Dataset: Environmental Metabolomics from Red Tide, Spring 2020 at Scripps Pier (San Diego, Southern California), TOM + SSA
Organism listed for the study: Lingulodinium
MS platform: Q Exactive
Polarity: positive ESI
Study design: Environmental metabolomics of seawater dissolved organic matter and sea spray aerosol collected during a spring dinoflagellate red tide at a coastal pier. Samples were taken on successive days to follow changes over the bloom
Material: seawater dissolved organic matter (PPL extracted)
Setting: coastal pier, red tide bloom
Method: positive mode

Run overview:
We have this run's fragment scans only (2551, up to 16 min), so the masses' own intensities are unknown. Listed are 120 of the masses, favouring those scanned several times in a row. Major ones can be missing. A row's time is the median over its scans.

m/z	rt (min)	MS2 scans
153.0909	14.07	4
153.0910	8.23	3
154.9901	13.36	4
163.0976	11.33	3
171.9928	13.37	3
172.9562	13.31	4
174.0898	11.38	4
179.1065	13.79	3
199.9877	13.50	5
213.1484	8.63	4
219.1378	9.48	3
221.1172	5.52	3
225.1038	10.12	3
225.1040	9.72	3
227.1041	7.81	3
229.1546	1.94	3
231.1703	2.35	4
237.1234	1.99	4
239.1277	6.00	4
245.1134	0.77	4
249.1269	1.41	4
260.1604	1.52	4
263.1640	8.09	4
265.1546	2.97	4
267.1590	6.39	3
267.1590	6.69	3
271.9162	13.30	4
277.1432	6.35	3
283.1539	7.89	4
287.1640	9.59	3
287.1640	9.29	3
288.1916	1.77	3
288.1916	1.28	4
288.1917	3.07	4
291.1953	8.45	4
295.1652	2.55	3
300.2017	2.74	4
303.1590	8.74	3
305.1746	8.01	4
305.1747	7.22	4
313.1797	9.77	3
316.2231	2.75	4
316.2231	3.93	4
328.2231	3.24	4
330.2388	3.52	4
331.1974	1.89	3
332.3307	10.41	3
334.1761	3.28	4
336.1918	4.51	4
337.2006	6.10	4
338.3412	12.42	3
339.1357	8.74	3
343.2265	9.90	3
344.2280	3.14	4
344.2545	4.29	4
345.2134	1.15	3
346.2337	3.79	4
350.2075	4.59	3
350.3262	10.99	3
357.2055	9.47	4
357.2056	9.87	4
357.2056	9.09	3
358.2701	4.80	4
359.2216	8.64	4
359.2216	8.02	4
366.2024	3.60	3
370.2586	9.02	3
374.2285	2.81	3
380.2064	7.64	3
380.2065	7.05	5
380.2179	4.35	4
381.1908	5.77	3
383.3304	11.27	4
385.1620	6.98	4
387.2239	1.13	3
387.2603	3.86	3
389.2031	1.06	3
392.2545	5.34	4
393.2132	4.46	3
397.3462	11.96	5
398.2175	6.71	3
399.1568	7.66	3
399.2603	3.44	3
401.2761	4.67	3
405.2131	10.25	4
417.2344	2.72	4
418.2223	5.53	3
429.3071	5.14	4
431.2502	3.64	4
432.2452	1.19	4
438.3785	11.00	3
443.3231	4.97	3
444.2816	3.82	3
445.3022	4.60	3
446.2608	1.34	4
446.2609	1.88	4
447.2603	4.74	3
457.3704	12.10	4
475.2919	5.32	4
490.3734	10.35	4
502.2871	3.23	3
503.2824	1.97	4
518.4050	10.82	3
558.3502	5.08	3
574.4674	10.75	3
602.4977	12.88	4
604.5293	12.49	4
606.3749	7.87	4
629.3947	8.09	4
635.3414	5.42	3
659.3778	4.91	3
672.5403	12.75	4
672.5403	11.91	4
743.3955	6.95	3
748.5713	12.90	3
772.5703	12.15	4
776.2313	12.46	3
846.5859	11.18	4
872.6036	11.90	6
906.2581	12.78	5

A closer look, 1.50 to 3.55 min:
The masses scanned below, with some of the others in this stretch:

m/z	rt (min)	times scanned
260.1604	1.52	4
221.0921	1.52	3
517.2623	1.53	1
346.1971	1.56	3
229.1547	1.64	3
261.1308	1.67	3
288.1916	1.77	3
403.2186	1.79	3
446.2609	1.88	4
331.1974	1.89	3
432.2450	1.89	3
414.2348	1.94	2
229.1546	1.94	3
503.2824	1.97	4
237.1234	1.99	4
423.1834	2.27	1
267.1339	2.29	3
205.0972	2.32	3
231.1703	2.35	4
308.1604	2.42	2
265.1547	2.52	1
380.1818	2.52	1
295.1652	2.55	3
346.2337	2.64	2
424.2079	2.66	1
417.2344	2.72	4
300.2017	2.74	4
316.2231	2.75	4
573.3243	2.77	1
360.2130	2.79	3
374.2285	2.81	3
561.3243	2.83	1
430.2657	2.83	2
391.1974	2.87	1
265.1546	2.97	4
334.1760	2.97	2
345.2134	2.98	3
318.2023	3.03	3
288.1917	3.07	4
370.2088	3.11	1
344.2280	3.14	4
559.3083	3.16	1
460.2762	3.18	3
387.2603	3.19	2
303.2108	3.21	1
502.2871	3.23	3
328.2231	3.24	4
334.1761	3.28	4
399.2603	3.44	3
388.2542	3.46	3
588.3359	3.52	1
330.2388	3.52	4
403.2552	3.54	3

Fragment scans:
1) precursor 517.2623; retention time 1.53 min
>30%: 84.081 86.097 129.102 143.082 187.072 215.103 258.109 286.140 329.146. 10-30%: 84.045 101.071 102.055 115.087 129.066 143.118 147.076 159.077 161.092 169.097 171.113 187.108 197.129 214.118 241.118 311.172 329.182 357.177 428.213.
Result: Ion formula probably C21H37N6O9+. This spectrum alone may not be enough to confirm it.
Peak assignments:
- 84.045: C4H6NO+
- 84.081: C5H10N+
- 86.097: C5H12N+
- 101.071: C4H9N2O+
- 102.055: C4H8NO2+
- 115.087: C5H11N2O+
- 129.066: C5H9N2O2+
- 129.102: C6H13N2O+
- 143.082: C6H11N2O2+
- 143.118: C7H15N2O+
- 147.076: C5H11N2O3+
- 159.077: C6H11N2O3+
- 161.092: C6H13N2O3+
- 169.097: C8H13N2O2+
- 171.113: C8H15N2O2+
- 187.072: C7H11N2O4+
- 187.108: C8H15N2O3+
- 197.129: C10H17N2O2+
- 214.118: C9H16N3O3+
- 215.103: C9H15N2O4+
- 241.118: C11H17N2O4+
- 258.109: C10H16N3O5+
- 286.140: C12H20N3O5+
- 311.172: C14H23N4O4+
- 329.146: C13H21N4O6+
- 329.182: C14H25N4O5+
- 357.177: C15H25N4O6+
- 428.213: C18H30N5O7+

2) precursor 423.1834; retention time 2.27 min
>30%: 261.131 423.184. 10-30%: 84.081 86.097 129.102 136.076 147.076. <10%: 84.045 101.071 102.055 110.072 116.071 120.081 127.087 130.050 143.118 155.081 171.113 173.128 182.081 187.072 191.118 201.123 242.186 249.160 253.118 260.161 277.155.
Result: Mass differences fit C6H10O5 to 261.131. By mass alone: 171.113 C8H15N2O2+, 147.076 C5H11N2O3+, 143.118 C7H15N2O+, 136.076 C8H10NO+, 130.050 C5H8NO3+, 129.102 C6H13N2O+, 116.071 C5H10NO2+, 110.072 C5H8N3+, 102.055 C4H8NO2+, 86.097 C5H12N+, 84.081 C5H10N+, 84.045 C4H6NO+. Commonly read as 136.076 (tyrosine immonium), 86.097 (leucine or isoleucine immonium), 84.081 (lysine or pipecolate immonium), though other structures fit. No formula scored well. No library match.

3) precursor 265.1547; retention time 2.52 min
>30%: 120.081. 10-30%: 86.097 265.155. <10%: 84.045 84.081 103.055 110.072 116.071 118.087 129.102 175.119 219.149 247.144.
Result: Phenylalanylvaline, CC(C)C(NC(=O)C(N)Cc1ccccc1)C(=O)O or a close isomer (C14H20N2O3, [M+H]+). Likely class: Carboxylic acids and derivatives.
Peak assignments:
- 84.081: C5H10N+
- 86.097: C5H12N+
- 265.155: precursor

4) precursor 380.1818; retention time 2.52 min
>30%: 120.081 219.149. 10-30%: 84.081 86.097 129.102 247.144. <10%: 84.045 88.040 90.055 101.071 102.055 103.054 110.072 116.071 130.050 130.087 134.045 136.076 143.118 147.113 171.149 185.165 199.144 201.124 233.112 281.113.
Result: Ion C18H26N3O6+, likely [M+H]+ of C18H25N3O6; structure open. Likely class: Polypeptides.
Possible structures for C18H25N3O6 [M+H]+ (probability):
- Phe-Val-Asp, CC(C)C(NC(=O)C(N)Cc1ccccc1)C(=O)NC(CC(=O)O)C(=O)O: 19%
- Val-Phe-Asp, CC(C)C(N)C(=O)NC(Cc1ccccc1)C(=O)NC(CC(=O)O)C(=O)O: 3%
- other: 78%
Peak assignments:
- 84.045: C4H6NO+
- 84.081: C5H10N+
- 86.097: C5H12N+
- 129.102: C6H13N2O+
- 171.149: C9H19N2O+
- 219.149: C13H19N2O+
- 247.144: C14H19N2O2+

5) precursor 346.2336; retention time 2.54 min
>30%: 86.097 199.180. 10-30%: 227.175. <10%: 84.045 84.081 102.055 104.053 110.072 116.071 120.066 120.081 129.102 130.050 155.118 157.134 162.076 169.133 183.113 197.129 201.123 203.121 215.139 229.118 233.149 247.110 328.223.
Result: Ion C16H32N3O5+, likely [M+H]+ of C16H31N3O5; structure open.
Peak assignments:
- 86.097: C5H12N+
- 199.180: C11H23N2O+
- 201.123: C9H17N2O3+
- 215.139: C10H19N2O3+
- 227.175: C12H23N2O2+
- 229.118: C10H17N2O4+

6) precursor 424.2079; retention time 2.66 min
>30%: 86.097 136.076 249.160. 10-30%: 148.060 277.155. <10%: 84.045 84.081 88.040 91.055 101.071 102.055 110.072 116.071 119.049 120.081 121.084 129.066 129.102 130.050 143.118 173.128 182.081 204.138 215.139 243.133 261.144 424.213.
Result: Ion C20H30N3O7+, likely [M+H]+ of C20H29N3O7; structure open.
Possible structures for C20H29N3O7 [M+H]+ (probability):
- Tyr-Leu-Glu, CC(C)CC(NC(=O)C(N)Cc1ccc(O)cc1)C(=O)NC(CCC(=O)O)C(=O)O: 49%
- Tyr-Ile-Glu, CCC(C)C(NC(=O)C(N)Cc1ccc(O)cc1)C(=O)NC(CCC(=O)O)C(=O)O: 5%
- other: 46%
Peak assignments:
- 84.045: C4H6NO+
- 84.081: C5H10N+
- 86.097: C5H12N+
- 129.102: C6H13N2O+
- 136.076: C8H10NO+
- 148.060: C5H10NO4+
- 249.160: C14H21N2O2+
- 261.144: C11H21N2O5+
- 277.155: C15H21N2O3+
- 424.213: precursor

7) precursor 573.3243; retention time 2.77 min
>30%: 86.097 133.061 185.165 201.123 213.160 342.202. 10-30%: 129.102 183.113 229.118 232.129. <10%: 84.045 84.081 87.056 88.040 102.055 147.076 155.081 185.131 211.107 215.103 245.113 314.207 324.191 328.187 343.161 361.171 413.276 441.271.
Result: Ion C25H45N6O9+, likely [M+H]+ of C25H44N6O9; structure open. Likely class: Carboxylic acids and derivatives.
Peak assignments:
- 84.045: C4H6NO+
- 84.081: C5H10N+
- 86.097: C5H12N+
- 87.056: C3H7N2O+
- 102.055: C4H8NO2+
- 129.102: C6H13N2O+
- 133.061: C4H9N2O3+
- 183.113: C9H15N2O2+
- 185.165: C10H21N2O+
- 201.123: C9H17N2O3+
- 211.107: C10H15N2O3+
- 213.160: C11H21N2O2+
- 215.103: C9H15N2O4+
- 229.118: C10H17N2O4+
- 232.129: C9H18N3O4+
- 328.187: C15H26N3O5+
- 342.202: C16H28N3O5+
- 343.161: C14H23N4O6+
- 361.171: C14H25N4O7+
- 441.271: C21H37N4O6+

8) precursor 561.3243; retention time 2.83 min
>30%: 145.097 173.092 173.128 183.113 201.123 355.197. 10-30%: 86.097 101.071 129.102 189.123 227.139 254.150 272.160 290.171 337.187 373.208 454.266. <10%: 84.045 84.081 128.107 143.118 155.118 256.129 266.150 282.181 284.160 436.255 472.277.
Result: Ion C24H45N6O9+, likely [M+H]+ of C24H44N6O9; structure open.
Peak assignments:
- 84.045: C4H6NO+
- 84.081: C5H10N+
- 86.097: C5H12N+
- 101.071: C4H9N2O+
- 128.107: C7H14NO+
- 129.102: C6H13N2O+
- 143.118: C7H15N2O+
- 145.097: C6H13N2O2+
- 155.118: C8H15N2O+
- 173.092: C7H13N2O3+
- 173.128: C8H17N2O2+
- 183.113: C9H15N2O2+
- 189.123: C8H17N2O3+
- 201.123: C9H17N2O3+
- 227.139: C11H19N2O3+
- 254.150: C12H20N3O3+
- 256.129: C11H18N3O4+
- 266.150: C13H20N3O3+
- 272.160: C12H22N3O4+
- 282.181: C14H24N3O3+
- 284.160: C13H22N3O4+
- 290.171: C12H24N3O5+
- 373.208: C16H29N4O6+
- 454.266: C21H36N5O6+
- 472.277: C21H38N5O7+

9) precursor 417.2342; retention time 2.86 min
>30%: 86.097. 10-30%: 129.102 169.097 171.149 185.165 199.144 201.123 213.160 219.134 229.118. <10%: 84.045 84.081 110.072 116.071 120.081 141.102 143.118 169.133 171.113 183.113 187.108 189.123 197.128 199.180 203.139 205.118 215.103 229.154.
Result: Ion C18H33N4O7+, likely [M+H]+ of C18H32N4O7; structure open.
Peak assignments:
- 84.045: C4H6NO+
- 84.081: C5H10N+
- 86.097: C5H12N+
- 110.072: C5H8N3+
- 116.071: C5H10NO2+
- 129.102: C6H13N2O+
- 141.102: C7H13N2O+
- 143.118: C7H15N2O+
- 169.097: C8H13N2O2+
- 169.133: C9H17N2O+
- 171.113: C8H15N2O2+
- 171.149: C9H19N2O+
- 183.113: C9H15N2O2+
- 185.165: C10H21N2O+
- 187.108: C8H15N2O3+
- 189.123: C8H17N2O3+
- 197.128: C10H17N2O2+
- 199.144: C10H19N2O2+
- 199.180: C11H23N2O+
- 201.123: C9H17N2O3+
- 203.139: C9H19N2O3+
- 205.118: C8H17N2O4+
- 213.160: C11H21N2O2+
- 215.103: C9H15N2O4+
- 219.134: C9H19N2O4+
- 229.118: C10H17N2O4+

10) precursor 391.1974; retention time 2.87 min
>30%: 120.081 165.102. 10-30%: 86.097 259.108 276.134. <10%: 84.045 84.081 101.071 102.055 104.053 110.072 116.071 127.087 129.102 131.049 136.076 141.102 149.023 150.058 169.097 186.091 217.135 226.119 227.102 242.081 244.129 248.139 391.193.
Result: [M+H]+ of C19H26N4O5; a weak lead is Phe-Gln-Pro, NC(=O)CCC(NC(=O)C(N)Cc1ccccc1)C(=O)N1CCCC1C(=O)O or something close to it. Likely class: Carboxylic acids and derivatives.
Peak assignments:
- 84.045: C4H6NO+
- 84.081: C5H10N+
- 86.097: C5H12N+
- 116.071: C5H10NO2+
- 129.102: C6H13N2O+
- 149.023: C8H5O3+
- 165.102: C9H13N2O+
- 242.081: C14H12NO3+
- 259.108: C14H15N2O3+
- 276.134: C14H18N3O3+

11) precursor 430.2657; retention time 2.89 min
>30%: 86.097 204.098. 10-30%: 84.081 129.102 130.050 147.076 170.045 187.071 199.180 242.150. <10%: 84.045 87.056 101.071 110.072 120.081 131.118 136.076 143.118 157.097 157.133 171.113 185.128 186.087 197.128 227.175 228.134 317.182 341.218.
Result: Ion C19H36N5O6+, likely [M+H]+ of C19H35N5O6; structure open.
Peak assignments:
- 84.045: C4H6NO+
- 84.081: C5H10N+
- 86.097: C5H12N+
- 101.071: C4H9N2O+
- 110.072: C5H8N3+
- 129.102: C6H13N2O+
- 130.050: C5H8NO3+
- 131.118: C6H15N2O+
- 143.118: C7H15N2O+
- 147.076: C5H11N2O3+
- 157.133: C8H17N2O+
- 170.045: C7H8NO4+
- 171.113: C8H15N2O2+
- 185.128: C9H17N2O2+
- 187.071: C7H11N2O4+
- 199.180: C11H23N2O+
- 204.098: C7H14N3O4+
- 227.175: C12H23N2O2+
- 228.134: C10H18N3O3+
- 242.150: C11H20N3O3+

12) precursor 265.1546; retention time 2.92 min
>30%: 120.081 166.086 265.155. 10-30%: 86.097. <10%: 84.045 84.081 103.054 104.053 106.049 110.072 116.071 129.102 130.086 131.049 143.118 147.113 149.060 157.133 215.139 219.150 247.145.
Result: Ion formula C14H21N2O3+; adduct and structure open. Likely class: Carboxylic acids and derivatives.
Peak assignments:
- 84.081: C5H10N+
- 86.097: C5H12N+
- 129.102: C6H13N2O+
- 166.086: C9H12NO2+
- 219.150: C13H19N2O+
- 247.145: C14H19N2O2+
- 265.155: precursor

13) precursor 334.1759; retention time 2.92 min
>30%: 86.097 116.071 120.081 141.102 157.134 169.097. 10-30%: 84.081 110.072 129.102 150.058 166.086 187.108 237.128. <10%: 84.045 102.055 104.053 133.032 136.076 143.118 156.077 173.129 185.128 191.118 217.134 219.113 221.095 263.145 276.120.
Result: Ion formula probably C17H24N3O4+. This ion alone may not settle the call.
Peak assignments:
- 84.045: C4H6NO+
- 84.081: C5H10N+
- 86.097: C5H12N+
- 110.072: C5H8N3+
- 116.071: C5H10NO2+
- 129.102: C6H13N2O+
- 136.076: C8H10NO+
- 141.102: C7H13N2O+
- 157.134: C8H17N2O+
- 166.086: C9H12NO2+
- 169.097: C8H13N2O2+
- 185.128: C9H17N2O2+
- 187.108: C8H15N2O3+
- 191.118: C11H15N2O+

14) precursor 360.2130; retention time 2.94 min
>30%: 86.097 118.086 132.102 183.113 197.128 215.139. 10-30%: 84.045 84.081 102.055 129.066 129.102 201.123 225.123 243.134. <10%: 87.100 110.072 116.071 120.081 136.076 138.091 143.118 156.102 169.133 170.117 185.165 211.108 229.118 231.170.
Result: Ion C16H30N3O6+, likely [M+H]+ of C16H29N3O6; structure open.
Possible structures for C16H29N3O6 [M+H]+ (probability):
- Glu-Leu-Val, CC(C)CC(NC(=O)C(N)CCC(=O)O)C(=O)NC(C(=O)O)C(C)C: 7%
- Glu-Ile-Val, CCC(C)C(NC(=O)C(N)CCC(=O)O)C(=O)NC(C(=O)O)C(C)C: 6%
- other: 87%
Peak assignments:
- 84.045: C4H6NO+
- 84.081: C5H10N+
- 86.097: C5H12N+
- 102.055: C4H8NO2+
- 110.072: C5H8N3+
- 116.071: C5H10NO2+
- 118.086: C5H12NO2+
- 129.066: C5H9N2O2+
- 129.102: C6H13N2O+
- 132.102: C6H14NO2+
- 138.091: C8H12NO+
- 170.117: C9H16NO2+
- 183.113: C9H15N2O2+
- 197.128: C10H17N2O2+
- 201.123: C9H17N2O3+
- 211.108: C10H15N2O3+
- 215.139: C10H19N2O3+
- 225.123: C11H17N2O3+
- 229.118: C10H17N2O4+
- 243.134: C11H19N2O4+

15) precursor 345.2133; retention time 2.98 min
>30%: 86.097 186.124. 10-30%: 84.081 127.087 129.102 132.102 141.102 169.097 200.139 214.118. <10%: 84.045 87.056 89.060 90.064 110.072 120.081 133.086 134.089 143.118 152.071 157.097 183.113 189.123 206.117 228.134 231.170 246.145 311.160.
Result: Ion C15H29N4O5+, likely [M+H]+ of C15H28N4O5; structure open.
Peak assignments:
- 84.045: C4H6NO+
- 84.081: C5H10N+
- 86.097: C5H12N+
- 87.056: C3H7N2O+
- 89.060: C4H9O2+
- 127.087: C6H11N2O+
- 129.102: C6H13N2O+
- 132.102: C6H14NO2+
- 133.086: C6H13O3+
- 141.102: C7H13N2O+
- 143.118: C7H15N2O+
- 152.071: C8H10NO2+
- 157.097: C7H13N2O2+
- 169.097: C8H13N2O2+
- 183.113: C9H15N2O2+
- 186.124: C8H16N3O2+
- 189.123: C8H17N2O3+
- 200.139: C9H18N3O2+
- 206.117: C12H16NO2+
- 214.118: C9H16N3O3+
- 228.134: C10H18N3O3+
- 246.145: C10H20N3O4+

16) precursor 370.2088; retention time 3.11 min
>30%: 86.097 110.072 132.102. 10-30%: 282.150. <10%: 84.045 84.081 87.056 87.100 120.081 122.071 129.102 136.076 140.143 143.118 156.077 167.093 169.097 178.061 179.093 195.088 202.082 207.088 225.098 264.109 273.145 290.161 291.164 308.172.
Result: By mass alone: 132.102 C6H14NO2+, 129.102 C6H13N2O+, 110.072 C5H8N3+, 86.097 C5H12N+, 84.081 C5H10N+. Commonly read as 110.072 (histidine immonium), 86.097 (leucine or isoleucine immonium), though other structures fit. Candidate ion formulas, none certain: C16H28N5O5+, score 0.08. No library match.

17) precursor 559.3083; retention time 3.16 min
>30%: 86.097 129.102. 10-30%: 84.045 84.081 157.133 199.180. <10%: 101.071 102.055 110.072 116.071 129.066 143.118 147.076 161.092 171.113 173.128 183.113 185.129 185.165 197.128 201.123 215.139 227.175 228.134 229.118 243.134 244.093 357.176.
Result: Ion formula probably C24H43N6O9+. This spectrum alone may not be enough to confirm it.
Peak assignments:
- 84.045: C4H6NO+
- 84.081: C5H10N+
- 86.097: C5H12N+
- 101.071: C4H9N2O+
- 102.055: C4H8NO2+
- 110.072: C5H8N3+
- 116.071: C5H10NO2+
- 129.066: C5H9N2O2+
- 129.102: C6H13N2O+
- 143.118: C7H15N2O+
- 147.076: C5H11N2O3+
- 157.133: C8H17N2O+
- 161.092: C6H13N2O3+
- 171.113: C8H15N2O2+
- 173.128: C8H17N2O2+
- 183.113: C9H15N2O2+
- 185.129: C9H17N2O2+
- 185.165: C10H21N2O+
- 197.128: C10H17N2O2+
- 199.180: C11H23N2O+
- 201.123: C9H17N2O3+
- 215.139: C10H19N2O3+
- 227.175: C12H23N2O2+
- 228.134: C10H18N3O3+
- 229.118: C10H17N2O4+
- 243.134: C11H19N2O4+
- 244.093: C9H14N3O5+
- 357.176: C15H25N4O6+

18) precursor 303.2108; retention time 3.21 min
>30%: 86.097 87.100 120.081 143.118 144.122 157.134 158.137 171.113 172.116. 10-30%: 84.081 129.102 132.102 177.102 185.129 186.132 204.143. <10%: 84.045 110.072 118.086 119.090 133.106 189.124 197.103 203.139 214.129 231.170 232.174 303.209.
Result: Ion C14H28N3O4+, likely [M+H]+ of C14H27N3O4; structure open. What was isolated is the M+1 isotope of that ion.

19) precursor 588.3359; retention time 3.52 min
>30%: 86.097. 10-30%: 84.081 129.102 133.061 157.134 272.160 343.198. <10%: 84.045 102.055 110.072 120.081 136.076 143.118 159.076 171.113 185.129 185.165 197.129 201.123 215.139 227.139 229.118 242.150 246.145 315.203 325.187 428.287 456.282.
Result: By mass alone: 171.113 C8H15N2O2+, 159.076 C6H11N2O3+, 157.134 C8H17N2O+, 143.118 C7H15N2O+, 136.076 C8H10NO+, 129.102 C6H13N2O+, 86.097 C5H12N+, 84.081 C5H10N+, 84.045 C4H6NO+. Commonly read as 86.097 (leucine or isoleucine immonium), though other structures fit. Candidate ion formulas, none certain: C28H47N5NaO7+, score 0.08. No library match.

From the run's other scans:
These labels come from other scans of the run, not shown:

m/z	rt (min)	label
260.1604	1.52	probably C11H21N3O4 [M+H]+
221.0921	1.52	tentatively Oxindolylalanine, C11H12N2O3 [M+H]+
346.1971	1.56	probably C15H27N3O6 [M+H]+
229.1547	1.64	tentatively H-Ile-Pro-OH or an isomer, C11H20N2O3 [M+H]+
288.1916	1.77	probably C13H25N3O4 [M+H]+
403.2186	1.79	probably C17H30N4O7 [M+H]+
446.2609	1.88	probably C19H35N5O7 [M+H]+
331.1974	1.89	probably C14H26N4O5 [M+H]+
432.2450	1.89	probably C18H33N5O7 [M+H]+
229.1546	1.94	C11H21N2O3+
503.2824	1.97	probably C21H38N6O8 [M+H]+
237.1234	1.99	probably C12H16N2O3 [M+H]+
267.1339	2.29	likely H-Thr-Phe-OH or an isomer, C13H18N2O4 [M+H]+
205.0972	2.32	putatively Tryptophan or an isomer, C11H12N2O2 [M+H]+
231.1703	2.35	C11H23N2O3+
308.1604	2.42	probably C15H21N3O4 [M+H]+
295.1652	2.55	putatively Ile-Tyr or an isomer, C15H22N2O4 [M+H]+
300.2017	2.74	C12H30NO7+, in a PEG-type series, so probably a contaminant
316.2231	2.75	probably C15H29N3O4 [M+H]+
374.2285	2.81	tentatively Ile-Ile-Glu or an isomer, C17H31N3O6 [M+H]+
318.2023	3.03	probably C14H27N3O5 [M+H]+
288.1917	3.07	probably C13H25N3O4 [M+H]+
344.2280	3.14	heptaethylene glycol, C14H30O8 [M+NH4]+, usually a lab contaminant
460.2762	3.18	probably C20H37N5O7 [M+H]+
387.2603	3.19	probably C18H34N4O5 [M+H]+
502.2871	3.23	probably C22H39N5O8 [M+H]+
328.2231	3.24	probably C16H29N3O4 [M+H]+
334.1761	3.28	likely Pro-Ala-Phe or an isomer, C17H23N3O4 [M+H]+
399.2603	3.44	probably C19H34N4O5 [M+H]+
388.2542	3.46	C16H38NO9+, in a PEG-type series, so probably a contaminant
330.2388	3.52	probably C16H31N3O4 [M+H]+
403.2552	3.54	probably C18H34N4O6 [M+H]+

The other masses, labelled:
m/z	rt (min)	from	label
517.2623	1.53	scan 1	tentatively C21H37N6O9+
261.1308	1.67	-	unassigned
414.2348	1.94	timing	probably [M+H-H2O]+ of the molecule that gives 432.2450 (C18H33N5O7)
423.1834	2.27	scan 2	unassigned
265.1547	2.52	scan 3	Phenylalanylvaline or an isomer, C14H20N2O3 [M+H]+
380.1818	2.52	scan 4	probably C18H25N3O6 [M+H]+
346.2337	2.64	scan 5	probably C16H31N3O5 [M+H]+
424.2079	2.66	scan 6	probably C20H29N3O7 [M+H]+
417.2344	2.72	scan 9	probably C18H32N4O7 [M+H]+
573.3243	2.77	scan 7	probably C25H44N6O9 [M+H]+
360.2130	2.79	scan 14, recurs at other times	probably C16H29N3O6 [M+H]+ (perhaps background, or a peak's tail)
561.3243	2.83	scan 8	probably C24H44N6O9 [M+H]+
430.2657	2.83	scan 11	probably C19H35N5O6 [M+H]+
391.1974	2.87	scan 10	tentatively Phe-Gln-Pro or an isomer, C19H26N4O5 [M+H]+
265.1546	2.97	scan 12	C14H21N2O3+
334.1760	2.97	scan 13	tentatively C17H24N3O4+
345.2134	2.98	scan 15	probably C15H28N4O5 [M+H]+
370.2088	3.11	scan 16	unassigned
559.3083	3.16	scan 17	tentatively C24H43N6O9+
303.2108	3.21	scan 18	perhaps an isotope peak of C14H28N3O4+
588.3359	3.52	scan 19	unassigned

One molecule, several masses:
- At 1.89 min, 2 masses probably come from one molecule, C18H33N5O7: 432.2450 [M+H]+ and 414.2348 [M+H-H2O]+.